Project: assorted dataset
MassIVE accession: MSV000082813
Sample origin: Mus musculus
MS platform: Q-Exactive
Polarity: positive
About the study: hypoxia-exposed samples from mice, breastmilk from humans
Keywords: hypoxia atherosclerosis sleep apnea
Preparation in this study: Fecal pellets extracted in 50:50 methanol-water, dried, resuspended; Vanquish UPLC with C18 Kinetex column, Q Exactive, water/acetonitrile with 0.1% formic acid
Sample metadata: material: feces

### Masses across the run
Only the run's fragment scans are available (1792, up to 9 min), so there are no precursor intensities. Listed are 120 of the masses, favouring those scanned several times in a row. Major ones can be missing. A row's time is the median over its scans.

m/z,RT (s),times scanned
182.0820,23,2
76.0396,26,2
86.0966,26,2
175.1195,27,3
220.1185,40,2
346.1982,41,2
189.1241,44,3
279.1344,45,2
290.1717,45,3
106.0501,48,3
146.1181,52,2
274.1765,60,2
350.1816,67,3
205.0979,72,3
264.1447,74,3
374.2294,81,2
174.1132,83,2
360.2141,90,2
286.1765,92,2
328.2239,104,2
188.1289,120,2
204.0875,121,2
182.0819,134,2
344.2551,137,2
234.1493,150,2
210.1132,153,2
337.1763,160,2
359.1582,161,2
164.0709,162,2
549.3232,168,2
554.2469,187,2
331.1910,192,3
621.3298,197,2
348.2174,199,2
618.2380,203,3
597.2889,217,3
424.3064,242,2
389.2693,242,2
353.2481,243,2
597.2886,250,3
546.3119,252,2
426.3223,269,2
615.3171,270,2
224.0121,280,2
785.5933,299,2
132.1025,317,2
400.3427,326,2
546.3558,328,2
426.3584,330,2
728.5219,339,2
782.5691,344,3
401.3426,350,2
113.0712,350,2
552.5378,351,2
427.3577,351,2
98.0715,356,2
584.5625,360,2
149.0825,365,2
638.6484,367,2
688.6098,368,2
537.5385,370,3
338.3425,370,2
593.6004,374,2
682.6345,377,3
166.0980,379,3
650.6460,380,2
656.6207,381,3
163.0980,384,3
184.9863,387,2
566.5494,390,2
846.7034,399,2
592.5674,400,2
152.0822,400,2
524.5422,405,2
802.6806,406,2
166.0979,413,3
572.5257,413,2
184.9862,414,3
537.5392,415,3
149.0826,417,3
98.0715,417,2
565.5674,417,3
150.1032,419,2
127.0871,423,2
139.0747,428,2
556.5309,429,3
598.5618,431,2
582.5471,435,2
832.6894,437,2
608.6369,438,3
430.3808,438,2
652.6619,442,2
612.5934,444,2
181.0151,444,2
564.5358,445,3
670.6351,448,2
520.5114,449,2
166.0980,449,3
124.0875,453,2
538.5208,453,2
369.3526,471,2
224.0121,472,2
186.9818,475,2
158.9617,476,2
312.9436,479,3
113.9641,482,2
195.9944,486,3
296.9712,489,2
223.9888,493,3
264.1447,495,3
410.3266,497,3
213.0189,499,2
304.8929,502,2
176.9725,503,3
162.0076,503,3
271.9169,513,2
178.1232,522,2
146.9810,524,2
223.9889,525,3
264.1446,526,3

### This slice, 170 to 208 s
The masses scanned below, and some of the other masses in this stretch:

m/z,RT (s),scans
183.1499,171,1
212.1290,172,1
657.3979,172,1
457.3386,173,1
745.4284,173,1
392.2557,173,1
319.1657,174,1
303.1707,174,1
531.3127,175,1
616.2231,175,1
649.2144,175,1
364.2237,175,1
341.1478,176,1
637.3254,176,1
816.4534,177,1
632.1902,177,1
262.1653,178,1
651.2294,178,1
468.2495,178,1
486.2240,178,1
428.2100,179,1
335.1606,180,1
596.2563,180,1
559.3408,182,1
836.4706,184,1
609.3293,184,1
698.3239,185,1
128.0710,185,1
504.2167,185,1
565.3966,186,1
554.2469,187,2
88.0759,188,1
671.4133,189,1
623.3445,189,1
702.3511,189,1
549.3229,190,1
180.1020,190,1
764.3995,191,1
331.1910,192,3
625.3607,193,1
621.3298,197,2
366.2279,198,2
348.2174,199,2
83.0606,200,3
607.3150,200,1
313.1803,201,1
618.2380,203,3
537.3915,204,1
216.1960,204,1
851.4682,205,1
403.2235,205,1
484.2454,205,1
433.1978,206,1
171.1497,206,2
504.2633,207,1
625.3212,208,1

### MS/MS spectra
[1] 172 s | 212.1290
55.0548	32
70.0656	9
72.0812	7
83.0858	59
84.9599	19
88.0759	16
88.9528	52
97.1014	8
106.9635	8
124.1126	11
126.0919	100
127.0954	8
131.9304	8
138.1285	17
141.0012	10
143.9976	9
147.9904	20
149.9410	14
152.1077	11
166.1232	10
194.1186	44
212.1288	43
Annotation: Ion C11H18NO3+, likely [M+H]+ of C11H17NO3; structure open.
Annotated peaks: m/z 55.0548 C4H7+ (C7H11NO3 lost); m/z 70.0656 C4H8N+ (C7H10O3 lost); m/z 72.0812 C4H10N+ (C7H8O3 lost); m/z 83.0858 C6H11+ (C5H7NO3 lost); m/z 88.0759 C4H10NO+ (C7H8O2 lost); m/z 97.1014 C7H13+ (C4H5NO3 lost); m/z 124.1126 C8H14N+ (C3H4O3 lost); m/z 126.0919 C7H12NO+ (C4H6O2 lost); m/z 138.1285 C9H16N+ (C2H2O3 lost); m/z 152.1077 C9H14NO+ (C2H4O2 lost); m/z 166.1232 C10H16NO+ (CH2O2 lost); m/z 194.1186 C11H16NO2+ (H2O lost); m/z 212.1288 C11H18NO3+ (precursor)

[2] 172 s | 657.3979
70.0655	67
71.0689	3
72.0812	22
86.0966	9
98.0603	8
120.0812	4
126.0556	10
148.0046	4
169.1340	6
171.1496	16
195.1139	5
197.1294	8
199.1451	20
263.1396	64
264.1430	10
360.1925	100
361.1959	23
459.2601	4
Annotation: Tentatively CC(C)C(N)C(=O)NC(C(=O)NC(C(=O)N1CCCC1C(=O)N1CCCC1C(=O)NC(Cc1ccccc1)C(=O)O)C(C)C)C(C)C or a related isomer (C34H52N6O7, [M+H]+). Likely class: Polypeptides.
Annotated peaks: m/z 70.0655 C4H8N+; m/z 72.0812 C4H10N+; m/z 86.0966 C5H12N+; m/z 98.0603 C5H8NO+; m/z 126.0556 C6H8NO2+; m/z 169.1340 C9H17N2O+; m/z 171.1496 C9H19N2O+; m/z 195.1139 C10H15N2O2+; m/z 197.1294 C10H17N2O2+; m/z 199.1451 C10H19N2O2+; m/z 263.1396 C14H19N2O3+; m/z 360.1925 C19H26N3O4+

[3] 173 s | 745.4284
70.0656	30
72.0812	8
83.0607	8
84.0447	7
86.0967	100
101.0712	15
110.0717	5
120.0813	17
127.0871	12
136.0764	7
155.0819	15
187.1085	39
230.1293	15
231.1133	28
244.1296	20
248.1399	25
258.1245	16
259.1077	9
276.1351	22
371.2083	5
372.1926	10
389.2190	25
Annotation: Ion formula probably C36H57N8O9+. Likely class: Polypeptides.
Annotated peaks: m/z 70.0656 C4H8N+; m/z 72.0812 C4H10N+; m/z 83.0607 C4H7N2+; m/z 84.0447 C4H6NO+; m/z 86.0967 C5H12N+; m/z 101.0712 C4H9N2O+; m/z 110.0717 C5H8N3+; m/z 120.0813 C8H10N+; m/z 127.0871 C6H11N2O+; m/z 136.0764 C8H10NO+; m/z 155.0819 C7H11N2O2+; m/z 187.1085 C8H15N2O3+; m/z 230.1293 C13H16N3O+; m/z 231.1133 C13H15N2O2+; m/z 244.1296 C10H18N3O4+; m/z 248.1399 C13H18N3O2+; m/z 258.1245 C14H16N3O2+; m/z 259.1077 C14H15N2O3+; m/z 276.1351 C14H18N3O3+; m/z 372.1926 C20H26N3O4+

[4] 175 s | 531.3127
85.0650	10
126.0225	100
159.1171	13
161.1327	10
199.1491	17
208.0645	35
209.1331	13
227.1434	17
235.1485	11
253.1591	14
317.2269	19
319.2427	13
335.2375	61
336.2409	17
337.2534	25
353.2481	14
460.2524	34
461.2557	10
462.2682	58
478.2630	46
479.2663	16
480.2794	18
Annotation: Ion formula probably C26H47N2O7S+. Likely class: Steroids and steroid derivatives.
Possible structures for C26H43NO7S [M+NH4]+ (probability): 0.14 CC(CCC(=O)NCCS(=O)(=O)O)C1CCC2C3C(=O)C(O)C4CC(O)CCC4(C)C3CCC12C (in silico); 0.86 other
Annotated peaks: m/z 85.0650 C5H9O+; m/z 126.0225 C2H8NO3S+; m/z 159.1171 C12H15+; m/z 161.1327 C12H17+; m/z 199.1491 C15H19+; m/z 208.0645 C7H14NO4S+; m/z 227.1434 C16H19O+; m/z 460.2524 C26H38NO4S+; m/z 478.2630 C26H40NO5S+ (2 H2O + NH3 lost)

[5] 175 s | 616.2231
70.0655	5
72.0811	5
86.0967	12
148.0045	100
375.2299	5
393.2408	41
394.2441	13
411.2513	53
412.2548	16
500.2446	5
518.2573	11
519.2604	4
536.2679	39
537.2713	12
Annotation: Ion C26H43NNaO10S2+, likely [M+Na]+ of C26H43NO10S2; structure open.
Possible structures for C26H43NO10S2 [M+Na]+ (probability): 0.07 CC(CCC(=O)NCCS(=O)(=O)O)C1CCC2C3C(=O)CC4CC(OS(=O)(=O)O)CCC4(C)C3CC(O)C12C (in silico); 0.04 CC(CCC(=O)NCCS(=O)(=O)O)C1CCC2C3C(OS(=O)(=O)O)CC4CC(=O)CCC4(C)C3CC(O)C12C (in silico); 0.89 other
Annotated peaks: m/z 70.0655 C4H8N+; m/z 72.0811 C4H10N+; m/z 86.0967 C5H12N+; m/z 148.0045 C2H7NNaO3S+; m/z 411.2513 C24H36NaO4+; m/z 518.2573 C26H41NNaO6S+ (H2O4S lost); m/z 536.2679 C26H43NNaO7S+ (SO3 lost)

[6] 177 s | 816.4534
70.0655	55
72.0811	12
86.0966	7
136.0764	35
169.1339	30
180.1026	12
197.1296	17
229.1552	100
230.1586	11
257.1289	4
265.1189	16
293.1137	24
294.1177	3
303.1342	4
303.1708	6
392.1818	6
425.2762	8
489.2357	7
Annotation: Ion C40H62N7O11+, likely [M+H]+ of C40H61N7O11; structure open. Likely class: Carboxylic acids and derivatives.
Annotated peaks: m/z 70.0655 C4H8N+; m/z 72.0811 C4H10N+; m/z 86.0966 C5H12N+; m/z 136.0764 C8H10NO+; m/z 169.1339 C9H17N2O+; m/z 180.1026 C10H14NO2+; m/z 197.1296 C10H17N2O2+; m/z 229.1552 C11H21N2O3+; m/z 257.1289 C15H17N2O2+; m/z 265.1189 C13H17N2O4+; m/z 293.1137 C14H17N2O5+; m/z 303.1342 C16H19N2O4+; m/z 303.1708 C17H23N2O3+; m/z 392.1818 C19H26N3O6+

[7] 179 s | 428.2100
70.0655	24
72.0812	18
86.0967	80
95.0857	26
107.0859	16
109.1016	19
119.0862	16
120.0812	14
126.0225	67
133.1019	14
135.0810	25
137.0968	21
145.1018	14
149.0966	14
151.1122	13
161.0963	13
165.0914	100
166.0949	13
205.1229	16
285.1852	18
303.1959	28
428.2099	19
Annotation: Tentative formulas, best first: C21H34NO6S+ 0.61. If right, neutral C21H33NO6S, [M+H]+. Under C21H34NO6S+: assigned ions: 303.1959 C19H27O3+, 285.1852 C19H25O2+, 205.1229 C13H17O2+, 165.0914 C10H13O2+, 161.0963 C11H13O+, 151.1122 C10H15O+, 149.0966 C10H13O+, 145.1018 C11H13+, 137.0968 C9H13O+, 135.0810 C9H11O+, 133.1019 C10H13+, 126.0225 C2H8NO3S+, 120.0812 C8H10N+, 119.0862 C9H11+, 109.1016 C8H13+, 107.0859 C8H11+, 95.0857 C7H11+, 86.0967 C5H12N+, 72.0812 C4H10N+, 70.0655 C4H8N+.

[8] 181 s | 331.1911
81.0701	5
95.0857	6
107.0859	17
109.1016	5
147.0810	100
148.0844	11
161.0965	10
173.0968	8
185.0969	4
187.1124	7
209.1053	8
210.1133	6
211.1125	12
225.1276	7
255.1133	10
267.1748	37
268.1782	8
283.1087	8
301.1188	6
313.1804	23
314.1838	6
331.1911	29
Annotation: The ion is C20H27O4+.
Annotated peaks: m/z 81.0701 C6H9+; m/z 95.0857 C7H11+; m/z 107.0859 C8H11+; m/z 109.1016 C8H13+; m/z 147.0810 C10H11O+ (C10H16O3 lost); m/z 161.0965 C11H13O+ (C9H14O3 lost); m/z 173.0968 C12H13O+ (C8H14O3 lost); m/z 185.0969 C13H13O+ (C7H14O3 lost); m/z 187.1124 C13H15O+ (C7H12O3 lost); m/z 211.1125 C15H15O+ (C5H12O3 lost); m/z 225.1276 C16H17O+ (C4H10O3 lost); m/z 267.1748 C19H23O+ (CH2O2 + H2O lost); m/z 313.1804 C20H25O3+ (H2O lost); m/z 331.1911 C20H27O4+ (precursor)

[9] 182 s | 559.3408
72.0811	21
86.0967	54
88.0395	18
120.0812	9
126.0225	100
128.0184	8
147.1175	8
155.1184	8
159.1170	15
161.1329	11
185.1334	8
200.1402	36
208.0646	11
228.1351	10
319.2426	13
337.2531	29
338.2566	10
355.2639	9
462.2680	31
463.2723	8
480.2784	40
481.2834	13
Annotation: Ion formula probably C28H51N2O7S+.
Possible structures for C28H47NO7S [M+NH4]+ (probability): 0.11 CC(CCC(=O)NCCS(=O)(=O)O)C1CCC2C3C(=O)CC4CC(OCCO)CCC4(C)C3CCC12C (in silico); 0.89 other
Annotated peaks: m/z 72.0811 C4H10N+; m/z 86.0967 C5H12N+; m/z 88.0395 C3H6NO2+; m/z 120.0812 C8H10N+; m/z 126.0225 C2H8NO3S+; m/z 128.0184 CH6NO6+; m/z 147.1175 C11H15+; m/z 155.1184 C8H15N2O+; m/z 159.1170 C12H15+; m/z 161.1329 C12H17+; m/z 185.1334 C14H17+; m/z 208.0646 C7H14NO4S+; m/z 319.2426 C16H35N2O2S+; m/z 337.2531 C16H37N2O3S+; m/z 462.2680 C26H40NO4S+; m/z 480.2784 C26H42NO5S+

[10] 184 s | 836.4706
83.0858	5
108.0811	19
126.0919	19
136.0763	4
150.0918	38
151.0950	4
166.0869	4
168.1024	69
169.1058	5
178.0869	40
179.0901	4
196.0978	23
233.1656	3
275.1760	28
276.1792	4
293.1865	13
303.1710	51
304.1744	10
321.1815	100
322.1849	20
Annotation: Fragments with one fitting formula: 150.0918 C9H12NO+, 126.0919 C7H12NO+, 108.0811 C7H10N+.

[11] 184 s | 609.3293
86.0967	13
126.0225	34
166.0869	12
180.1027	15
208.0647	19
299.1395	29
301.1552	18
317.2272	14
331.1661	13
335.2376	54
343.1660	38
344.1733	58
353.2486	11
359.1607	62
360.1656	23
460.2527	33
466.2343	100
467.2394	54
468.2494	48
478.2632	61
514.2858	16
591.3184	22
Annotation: Ion C33H45N4O7+, likely [M+H]+ of C33H44N4O7; structure open. Likely class: Tetrapyrroles and derivatives.
Annotated peaks: m/z 86.0967 C5H12N+; m/z 166.0869 C9H12NO2+; m/z 180.1027 C10H14NO2+; m/z 208.0647 C13H8N2O+•; m/z 299.1395 C17H19N2O3+; m/z 301.1552 C17H21N2O3+; m/z 317.2272 C24H29+; m/z 331.1661 C18H23N2O4+; m/z 335.2376 C24H31O+; m/z 343.1660 C19H23N2O4+; m/z 344.1733 C19H24N2O4+•; m/z 353.2486 C24H33O2+; m/z 359.1607 C19H23N2O5+; m/z 460.2527 C32H32N2O+•; m/z 466.2343 C26H32N3O5+ (C7H13NO2 lost); m/z 468.2494 C26H34N3O5+ (C7H11NO2 lost); m/z 478.2632 C32H34N2O2+•; m/z 514.2858 C32H38N2O4+•; m/z 591.3184 C33H43N4O6+ (H2O lost)

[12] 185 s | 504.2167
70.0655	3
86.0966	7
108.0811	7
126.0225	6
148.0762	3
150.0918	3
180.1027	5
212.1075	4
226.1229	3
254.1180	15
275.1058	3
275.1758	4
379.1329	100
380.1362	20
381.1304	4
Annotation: Fragments with one fitting formula: 108.0811 C7H10N+, 86.0966 C5H12N+.

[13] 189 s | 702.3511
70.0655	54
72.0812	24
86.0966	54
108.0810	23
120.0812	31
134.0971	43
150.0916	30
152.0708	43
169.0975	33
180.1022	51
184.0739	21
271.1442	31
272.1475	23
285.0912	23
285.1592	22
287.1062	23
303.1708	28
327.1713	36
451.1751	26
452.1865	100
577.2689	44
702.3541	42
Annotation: Tentative formulas, best first: C41H47F3N3O4+ 0.84. If right, neutral C41H46F3N3O4, [M+H]+. Under C41H47F3N3O4+: fragment formulas: 577.2689 C34H36F3N2O3+, 303.1708 C17H23N2O3+, 285.1592 C15H20F3N2+, 285.0912 C20H13O2+, 271.1442 C16H19N2O2+, 180.1022 C10H14NO2+, 169.0975 C8H13N2O2+, 152.0708 C8H10NO2+, 150.0916 C9H12NO+, 120.0812 C8H10N+, 108.0810 C7H10N+, 86.0966 C5H12N+, 72.0812 C4H10N+, 70.0655 C4H8N+.

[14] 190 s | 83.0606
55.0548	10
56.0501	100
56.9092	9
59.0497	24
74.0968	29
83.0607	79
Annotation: Ion C4H7N2+, likely [M+H]+ of C4H6N2; structure open.
Possible structures for C4H6N2 [M+H]+ (probability): 0.18 Fomepizole, Cc1cn[nH]c1; 0.08 4-methylimidazole, Cc1cnc[nH]1; 0.04 N-methylpyrazole, Cn1cccn1; 0.70 other
Annotated peaks: m/z 56.0501 C3H6N+ (HCN lost); m/z 83.0607 C4H7N2+ (precursor)

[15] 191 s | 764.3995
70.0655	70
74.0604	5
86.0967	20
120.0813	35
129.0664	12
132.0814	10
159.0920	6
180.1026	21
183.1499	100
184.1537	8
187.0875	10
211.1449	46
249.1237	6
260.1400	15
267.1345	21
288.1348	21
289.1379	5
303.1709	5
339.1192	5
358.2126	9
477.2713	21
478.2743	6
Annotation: Ion C39H54N7O9+, likely [M+H]+ of C39H53N7O9; structure open.
Annotated peaks: m/z 70.0655 C4H8N+; m/z 74.0604 C3H8NO+; m/z 86.0967 C5H12N+; m/z 120.0813 C8H10N+; m/z 129.0664 C5H9N2O2+; m/z 132.0814 C9H10N+; m/z 159.0920 C10H11N2+; m/z 180.1026 C10H14NO2+; m/z 183.1499 C10H19N2O+; m/z 187.0875 C11H11N2O+; m/z 211.1449 C11H19N2O2+; m/z 249.1237 C13H17N2O3+; m/z 260.1400 C14H18N3O2+; m/z 267.1345 C13H19N2O4+; m/z 288.1348 C15H18N3O3+; m/z 303.1709 C17H23N2O3+; m/z 477.2713 C24H37N4O6+

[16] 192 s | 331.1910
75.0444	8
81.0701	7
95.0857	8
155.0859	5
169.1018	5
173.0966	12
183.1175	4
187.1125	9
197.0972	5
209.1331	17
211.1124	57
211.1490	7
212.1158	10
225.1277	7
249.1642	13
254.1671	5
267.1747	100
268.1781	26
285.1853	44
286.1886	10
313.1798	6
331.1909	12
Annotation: The ion is C20H27O4+.
Annotated peaks: m/z 75.0444 C3H7O2+; m/z 81.0701 C6H9+; m/z 95.0857 C7H11+; m/z 155.0859 C12H11+ (C8H16O4 lost); m/z 169.1018 C13H13+ (C7H14O4 lost); m/z 173.0966 C12H13O+ (C8H14O3 lost); m/z 183.1175 C14H15+ (C6H12O4 lost); m/z 187.1125 C13H15O+ (C7H12O3 lost); m/z 197.0972 C14H13O+ (C6H14O3 lost); m/z 209.1331 C16H17+ (C4H10O4 lost); m/z 211.1124 C15H15O+ (C5H12O3 lost); m/z 211.1490 C16H19+ (C4H8O4 lost); m/z 225.1277 C16H17O+ (C4H10O3 lost); m/z 249.1642 C19H21+; m/z 267.1747 C19H23O+ (CH2O2 + H2O lost); m/z 285.1853 C19H25O2+ (CH2O2 lost); m/z 313.1798 C20H25O3+ (H2O lost); m/z 331.1909 C20H27O4+ (precursor)

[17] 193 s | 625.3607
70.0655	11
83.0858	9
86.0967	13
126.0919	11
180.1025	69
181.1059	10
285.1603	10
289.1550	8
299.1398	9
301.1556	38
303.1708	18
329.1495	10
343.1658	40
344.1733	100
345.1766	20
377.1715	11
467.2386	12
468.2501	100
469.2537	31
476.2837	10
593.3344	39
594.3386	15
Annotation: Ion C34H49N4O7+, likely [M+H]+ of C34H48N4O7; structure open. Likely class: Tetrapyrroles and derivatives.
Annotated peaks: m/z 70.0655 C4H8N+; m/z 83.0858 C6H11+; m/z 86.0967 C5H12N+; m/z 126.0919 C7H12NO+; m/z 180.1025 C10H14NO2+; m/z 285.1603 C17H21N2O2+; m/z 289.1550 C16H21N2O3+; m/z 299.1398 C17H19N2O3+; m/z 301.1556 C17H21N2O3+; m/z 303.1708 C17H23N2O3+; m/z 329.1495 C18H21N2O4+; m/z 343.1658 C19H23N2O4+; m/z 344.1733 C19H24N2O4+•; m/z 377.1715 C19H25N2O6+; m/z 468.2501 C26H34N3O5+ (C8H15NO2 lost); m/z 476.2837 C33H36N2O+•; m/z 593.3344 C33H45N4O6+ (CH4O lost)

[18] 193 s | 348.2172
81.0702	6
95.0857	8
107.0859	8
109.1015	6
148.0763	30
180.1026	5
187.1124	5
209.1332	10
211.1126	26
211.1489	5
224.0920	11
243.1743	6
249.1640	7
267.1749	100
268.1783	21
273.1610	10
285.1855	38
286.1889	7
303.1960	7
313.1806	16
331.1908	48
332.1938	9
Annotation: The ion is C20H30NO4+.
Annotated peaks: m/z 81.0702 C6H9+; m/z 95.0857 C7H11+; m/z 107.0859 C8H11+; m/z 109.1015 C8H13+; m/z 180.1026 C10H14NO2+ (C10H16O2 lost); m/z 187.1124 C13H15O+ (C7H15NO3 lost); m/z 211.1489 C16H19+ (C4H11NO4 lost); m/z 224.0920 C11H14NO4+ (C9H16 lost); m/z 243.1743 C17H23O+ (C3H7NO3 lost); m/z 249.1640 C19H21+; m/z 267.1749 C19H23O+; m/z 285.1855 C19H25O2+ (CH5NO2 lost); m/z 303.1960 C19H27O3+ (CH3NO lost); m/z 313.1806 C20H25O3+ (H2O + NH3 lost); m/z 331.1908 C20H27O4+ (NH3 lost)

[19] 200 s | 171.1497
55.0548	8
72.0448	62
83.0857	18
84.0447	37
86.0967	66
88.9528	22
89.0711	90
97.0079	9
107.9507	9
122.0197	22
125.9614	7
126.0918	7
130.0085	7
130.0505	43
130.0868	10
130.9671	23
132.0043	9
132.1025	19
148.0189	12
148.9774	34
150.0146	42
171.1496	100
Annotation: Ion C9H19N2O+, likely [M+H]+ of C9H18N2O; structure open.
Annotated peaks: m/z 55.0548 C4H7+ (C5H12N2O lost); m/z 72.0448 C3H6NO+ (C6H13N lost); m/z 83.0857 C6H11+ (C3H8N2O lost); m/z 84.0447 C4H6NO+ (C5H13N lost); m/z 86.0967 C5H12N+ (C4H7NO lost); m/z 89.0711 C3H9N2O+ (C6H10 lost); m/z 126.0918 C7H12NO+ (C2H7N lost); m/z 171.1496 C9H19N2O+ (precursor)

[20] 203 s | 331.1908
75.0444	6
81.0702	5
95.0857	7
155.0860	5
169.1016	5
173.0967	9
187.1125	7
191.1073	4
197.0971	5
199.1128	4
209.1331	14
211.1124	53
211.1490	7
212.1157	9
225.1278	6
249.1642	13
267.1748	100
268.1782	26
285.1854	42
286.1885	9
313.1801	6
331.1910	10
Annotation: The ion is C20H27O4+. Likely class: Prenol lipids.
Annotated peaks: m/z 75.0444 C3H7O2+; m/z 81.0702 C6H9+; m/z 95.0857 C7H11+; m/z 155.0860 C12H11+ (C8H16O4 lost); m/z 169.1016 C13H13+ (C7H14O4 lost); m/z 173.0967 C12H13O+ (C8H14O3 lost); m/z 187.1125 C13H15O+ (C7H12O3 lost); m/z 191.1073 C12H15O2+ (C8H12O2 lost); m/z 197.0971 C14H13O+ (C6H14O3 lost); m/z 199.1128 C14H15O+ (C6H12O3 lost); m/z 209.1331 C16H17+ (C4H10O4 lost); m/z 211.1124 C15H15O+ (C5H12O3 lost); m/z 211.1490 C16H19+ (C4H8O4 lost); m/z 225.1278 C16H17O+ (C4H10O3 lost); m/z 249.1642 C19H21+; m/z 267.1748 C19H23O+ (CH2O2 + H2O lost); m/z 285.1854 C19H25O2+ (CH2O2 lost); m/z 313.1801 C20H25O3+ (H2O lost); m/z 331.1910 C20H27O4+ (precursor)

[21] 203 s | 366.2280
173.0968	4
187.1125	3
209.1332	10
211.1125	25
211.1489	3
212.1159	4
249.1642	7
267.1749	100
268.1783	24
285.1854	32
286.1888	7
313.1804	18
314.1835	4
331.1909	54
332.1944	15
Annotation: Ion C20H32NO5+, likely [M+NH4]+ of C20H28O5; structure open. Likely class: Prenol lipids.
Annotated peaks: m/z 249.1642 C19H21+; m/z 267.1749 C19H23O+; m/z 285.1854 C19H25O2+; m/z 313.1804 C20H25O3+ (2 H2O + NH3 lost); m/z 331.1909 C20H27O4+ (H2O + NH3 lost)

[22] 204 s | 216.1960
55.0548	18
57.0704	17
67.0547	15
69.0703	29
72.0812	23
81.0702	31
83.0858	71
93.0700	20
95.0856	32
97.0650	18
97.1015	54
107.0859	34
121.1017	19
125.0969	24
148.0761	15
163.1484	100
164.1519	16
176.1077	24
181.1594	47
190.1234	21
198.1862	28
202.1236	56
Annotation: The ion is C12H26NO2+.
Annotated peaks: m/z 55.0548 C4H7+ (C8H19NO2 lost); m/z 57.0704 C4H9+ (C8H17NO2 lost); m/z 67.0547 C5H7+; m/z 69.0703 C5H9+ (C7H17NO2 lost); m/z 72.0812 C4H10N+ (C8H16O2 lost); m/z 81.0702 C6H9+; m/z 83.0858 C6H11+ (C6H15NO2 lost); m/z 93.0700 C7H9+; m/z 95.0856 C7H11+; m/z 97.0650 C6H9O+; m/z 97.1015 C7H13+ (C5H13NO2 lost); m/z 107.0859 C8H11+; m/z 121.1017 C9H13+; m/z 163.1484 C12H19+ (2 H2O + NH3 lost); m/z 181.1594 C12H21O+ (H2O + NH3 lost); m/z 198.1862 C12H24NO+ (H2O lost)

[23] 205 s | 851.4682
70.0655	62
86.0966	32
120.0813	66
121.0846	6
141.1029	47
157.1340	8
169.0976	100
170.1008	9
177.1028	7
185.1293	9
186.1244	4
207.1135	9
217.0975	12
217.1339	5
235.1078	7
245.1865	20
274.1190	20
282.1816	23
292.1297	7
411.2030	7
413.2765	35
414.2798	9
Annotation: The ion is C43H63N8O10+.
Annotated peaks: m/z 70.0655 C4H8N+; m/z 86.0966 C5H12N+; m/z 120.0813 C8H10N+; m/z 141.1029 C7H13N2O+; m/z 157.1340 C8H17N2O+; m/z 169.0976 C8H13N2O2+; m/z 177.1028 C10H13N2O+; m/z 185.1293 C9H17N2O2+; m/z 186.1244 C8H16N3O2+; m/z 207.1135 C11H15N2O2+; m/z 217.0975 C12H13N2O2+; m/z 217.1339 C13H17N2O+; m/z 235.1078 C12H15N2O3+; m/z 245.1865 C12H25N2O3+; m/z 274.1190 C14H16N3O3+; m/z 282.1816 C14H24N3O3+; m/z 292.1297 C14H18N3O4+

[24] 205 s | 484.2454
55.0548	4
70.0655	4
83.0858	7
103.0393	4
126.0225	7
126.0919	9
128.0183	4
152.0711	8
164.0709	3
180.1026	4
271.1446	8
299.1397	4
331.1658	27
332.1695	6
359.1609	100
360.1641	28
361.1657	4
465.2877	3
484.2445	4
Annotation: The ion is C26H34N3O6+. Likely class: Tetrapyrroles and derivatives.
Annotated peaks: m/z 55.0548 C4H7+; m/z 83.0858 C6H11+; m/z 126.0919 C7H12NO+; m/z 152.0711 C8H10NO2+; m/z 180.1026 C10H14NO2+; m/z 271.1446 C16H19N2O2+; m/z 299.1397 C17H19N2O3+ (C9H15NO3 lost); m/z 331.1658 C18H23N2O4+ (C8H11NO2 lost); m/z 359.1609 C19H23N2O5+ (C7H11NO lost); m/z 484.2445 C26H34N3O6+ (precursor)

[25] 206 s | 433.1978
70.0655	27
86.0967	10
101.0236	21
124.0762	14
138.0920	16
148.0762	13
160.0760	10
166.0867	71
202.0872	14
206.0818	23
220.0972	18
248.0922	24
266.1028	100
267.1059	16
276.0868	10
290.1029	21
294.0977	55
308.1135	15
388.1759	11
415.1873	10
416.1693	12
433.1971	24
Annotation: The ion is C22H29N2O7+.
Annotated peaks: m/z 70.0655 C4H8N+; m/z 86.0967 C5H12N+; m/z 101.0236 C4H5O3+; m/z 124.0762 C7H10NO+; m/z 138.0920 C8H12NO+; m/z 148.0762 C9H10NO+; m/z 160.0760 C10H10NO+; m/z 166.0867 C9H12NO2+; m/z 202.0872 C12H12NO2+; m/z 206.0818 C11H12NO3+; m/z 220.0972 C12H14NO3+; m/z 248.0922 C13H14NO4+ (C9H15NO3 lost); m/z 266.1028 C13H16NO5+ (C9H13NO2 lost); m/z 276.0868 C14H14NO5+ (C8H15NO2 lost); m/z 290.1029 C15H16NO5+ (C7H13NO2 lost); m/z 294.0977 C14H16NO6+ (C8H13NO lost); m/z 308.1135 C15H18NO6+ (C7H11NO lost); m/z 388.1759 C21H26NO6+ (CH3NO lost); m/z 415.1873 C22H27N2O6+ (H2O lost); m/z 433.1971 C22H29N2O7+ (precursor)

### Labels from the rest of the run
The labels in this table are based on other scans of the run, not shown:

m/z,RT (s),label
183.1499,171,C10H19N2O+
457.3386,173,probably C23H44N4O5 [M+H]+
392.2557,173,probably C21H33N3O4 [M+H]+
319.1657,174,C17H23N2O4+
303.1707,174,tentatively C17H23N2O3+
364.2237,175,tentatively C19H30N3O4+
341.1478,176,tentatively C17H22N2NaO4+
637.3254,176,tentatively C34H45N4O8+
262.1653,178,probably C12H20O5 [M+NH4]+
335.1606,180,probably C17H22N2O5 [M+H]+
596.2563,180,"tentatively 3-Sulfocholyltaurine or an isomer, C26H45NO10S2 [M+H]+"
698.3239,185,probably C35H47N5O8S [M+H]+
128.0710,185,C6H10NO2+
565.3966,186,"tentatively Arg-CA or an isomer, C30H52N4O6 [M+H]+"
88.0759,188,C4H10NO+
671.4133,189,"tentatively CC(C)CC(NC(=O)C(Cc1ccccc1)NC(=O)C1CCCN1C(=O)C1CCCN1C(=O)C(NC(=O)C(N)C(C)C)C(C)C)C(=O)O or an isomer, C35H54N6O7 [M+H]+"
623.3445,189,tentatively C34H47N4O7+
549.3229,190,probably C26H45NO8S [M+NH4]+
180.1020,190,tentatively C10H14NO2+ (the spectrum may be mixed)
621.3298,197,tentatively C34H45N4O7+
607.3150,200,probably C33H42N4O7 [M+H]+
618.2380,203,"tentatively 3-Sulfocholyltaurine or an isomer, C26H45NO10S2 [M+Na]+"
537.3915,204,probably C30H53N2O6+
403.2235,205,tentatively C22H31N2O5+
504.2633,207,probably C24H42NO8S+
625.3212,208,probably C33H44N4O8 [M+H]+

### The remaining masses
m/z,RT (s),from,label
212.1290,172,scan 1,probably C11H17NO3 [M+H]+
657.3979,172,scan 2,"tentatively CC(C)C(N)C(=O)NC(C(=O)NC(C(=O)N1CCCC1C(=O)N1CCCC1C(=O)NC(Cc1ccccc1)C(=O)O)C(C)C)C(C)C or an isomer, C34H52N6O7 [M+H]+"
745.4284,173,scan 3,tentatively C36H57N8O9+
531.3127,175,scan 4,tentatively C26H47N2O7S+
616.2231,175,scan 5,probably C26H43NO10S2 [M+Na]+
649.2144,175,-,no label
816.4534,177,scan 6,probably C40H61N7O11 [M+H]+
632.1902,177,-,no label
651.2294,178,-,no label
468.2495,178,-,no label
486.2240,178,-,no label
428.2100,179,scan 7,no label
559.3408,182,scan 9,tentatively C28H51N2O7S+
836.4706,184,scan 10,no label
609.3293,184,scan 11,probably C33H44N4O7 [M+H]+
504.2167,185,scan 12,no label
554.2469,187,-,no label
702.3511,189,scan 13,no label
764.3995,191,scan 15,probably C39H53N7O9 [M+H]+
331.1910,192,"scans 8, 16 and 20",C20H27O4+
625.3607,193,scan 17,probably C34H48N4O7 [M+H]+
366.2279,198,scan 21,probably C20H28O5 [M+NH4]+
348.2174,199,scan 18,C20H30NO4+
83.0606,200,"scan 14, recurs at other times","probably C4H6N2 [M+H]+ (perhaps background, or a peak's tail)"
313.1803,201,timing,probably [M+H-2H2O]+ of the molecule that gives 366.2279 (C20H28O5)
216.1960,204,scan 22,C12H26NO2+
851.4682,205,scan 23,C43H63N8O10+
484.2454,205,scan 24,C26H34N3O6+
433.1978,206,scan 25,C22H29N2O7+
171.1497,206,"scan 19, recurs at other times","probably C9H18N2O [M+H]+ (perhaps background, or a peak's tail)"

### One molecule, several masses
- At 198 s, 2 masses probably come from one molecule, C20H28O5: 366.2279 [M+NH4]+ and 313.1803 [M+H-2H2O]+.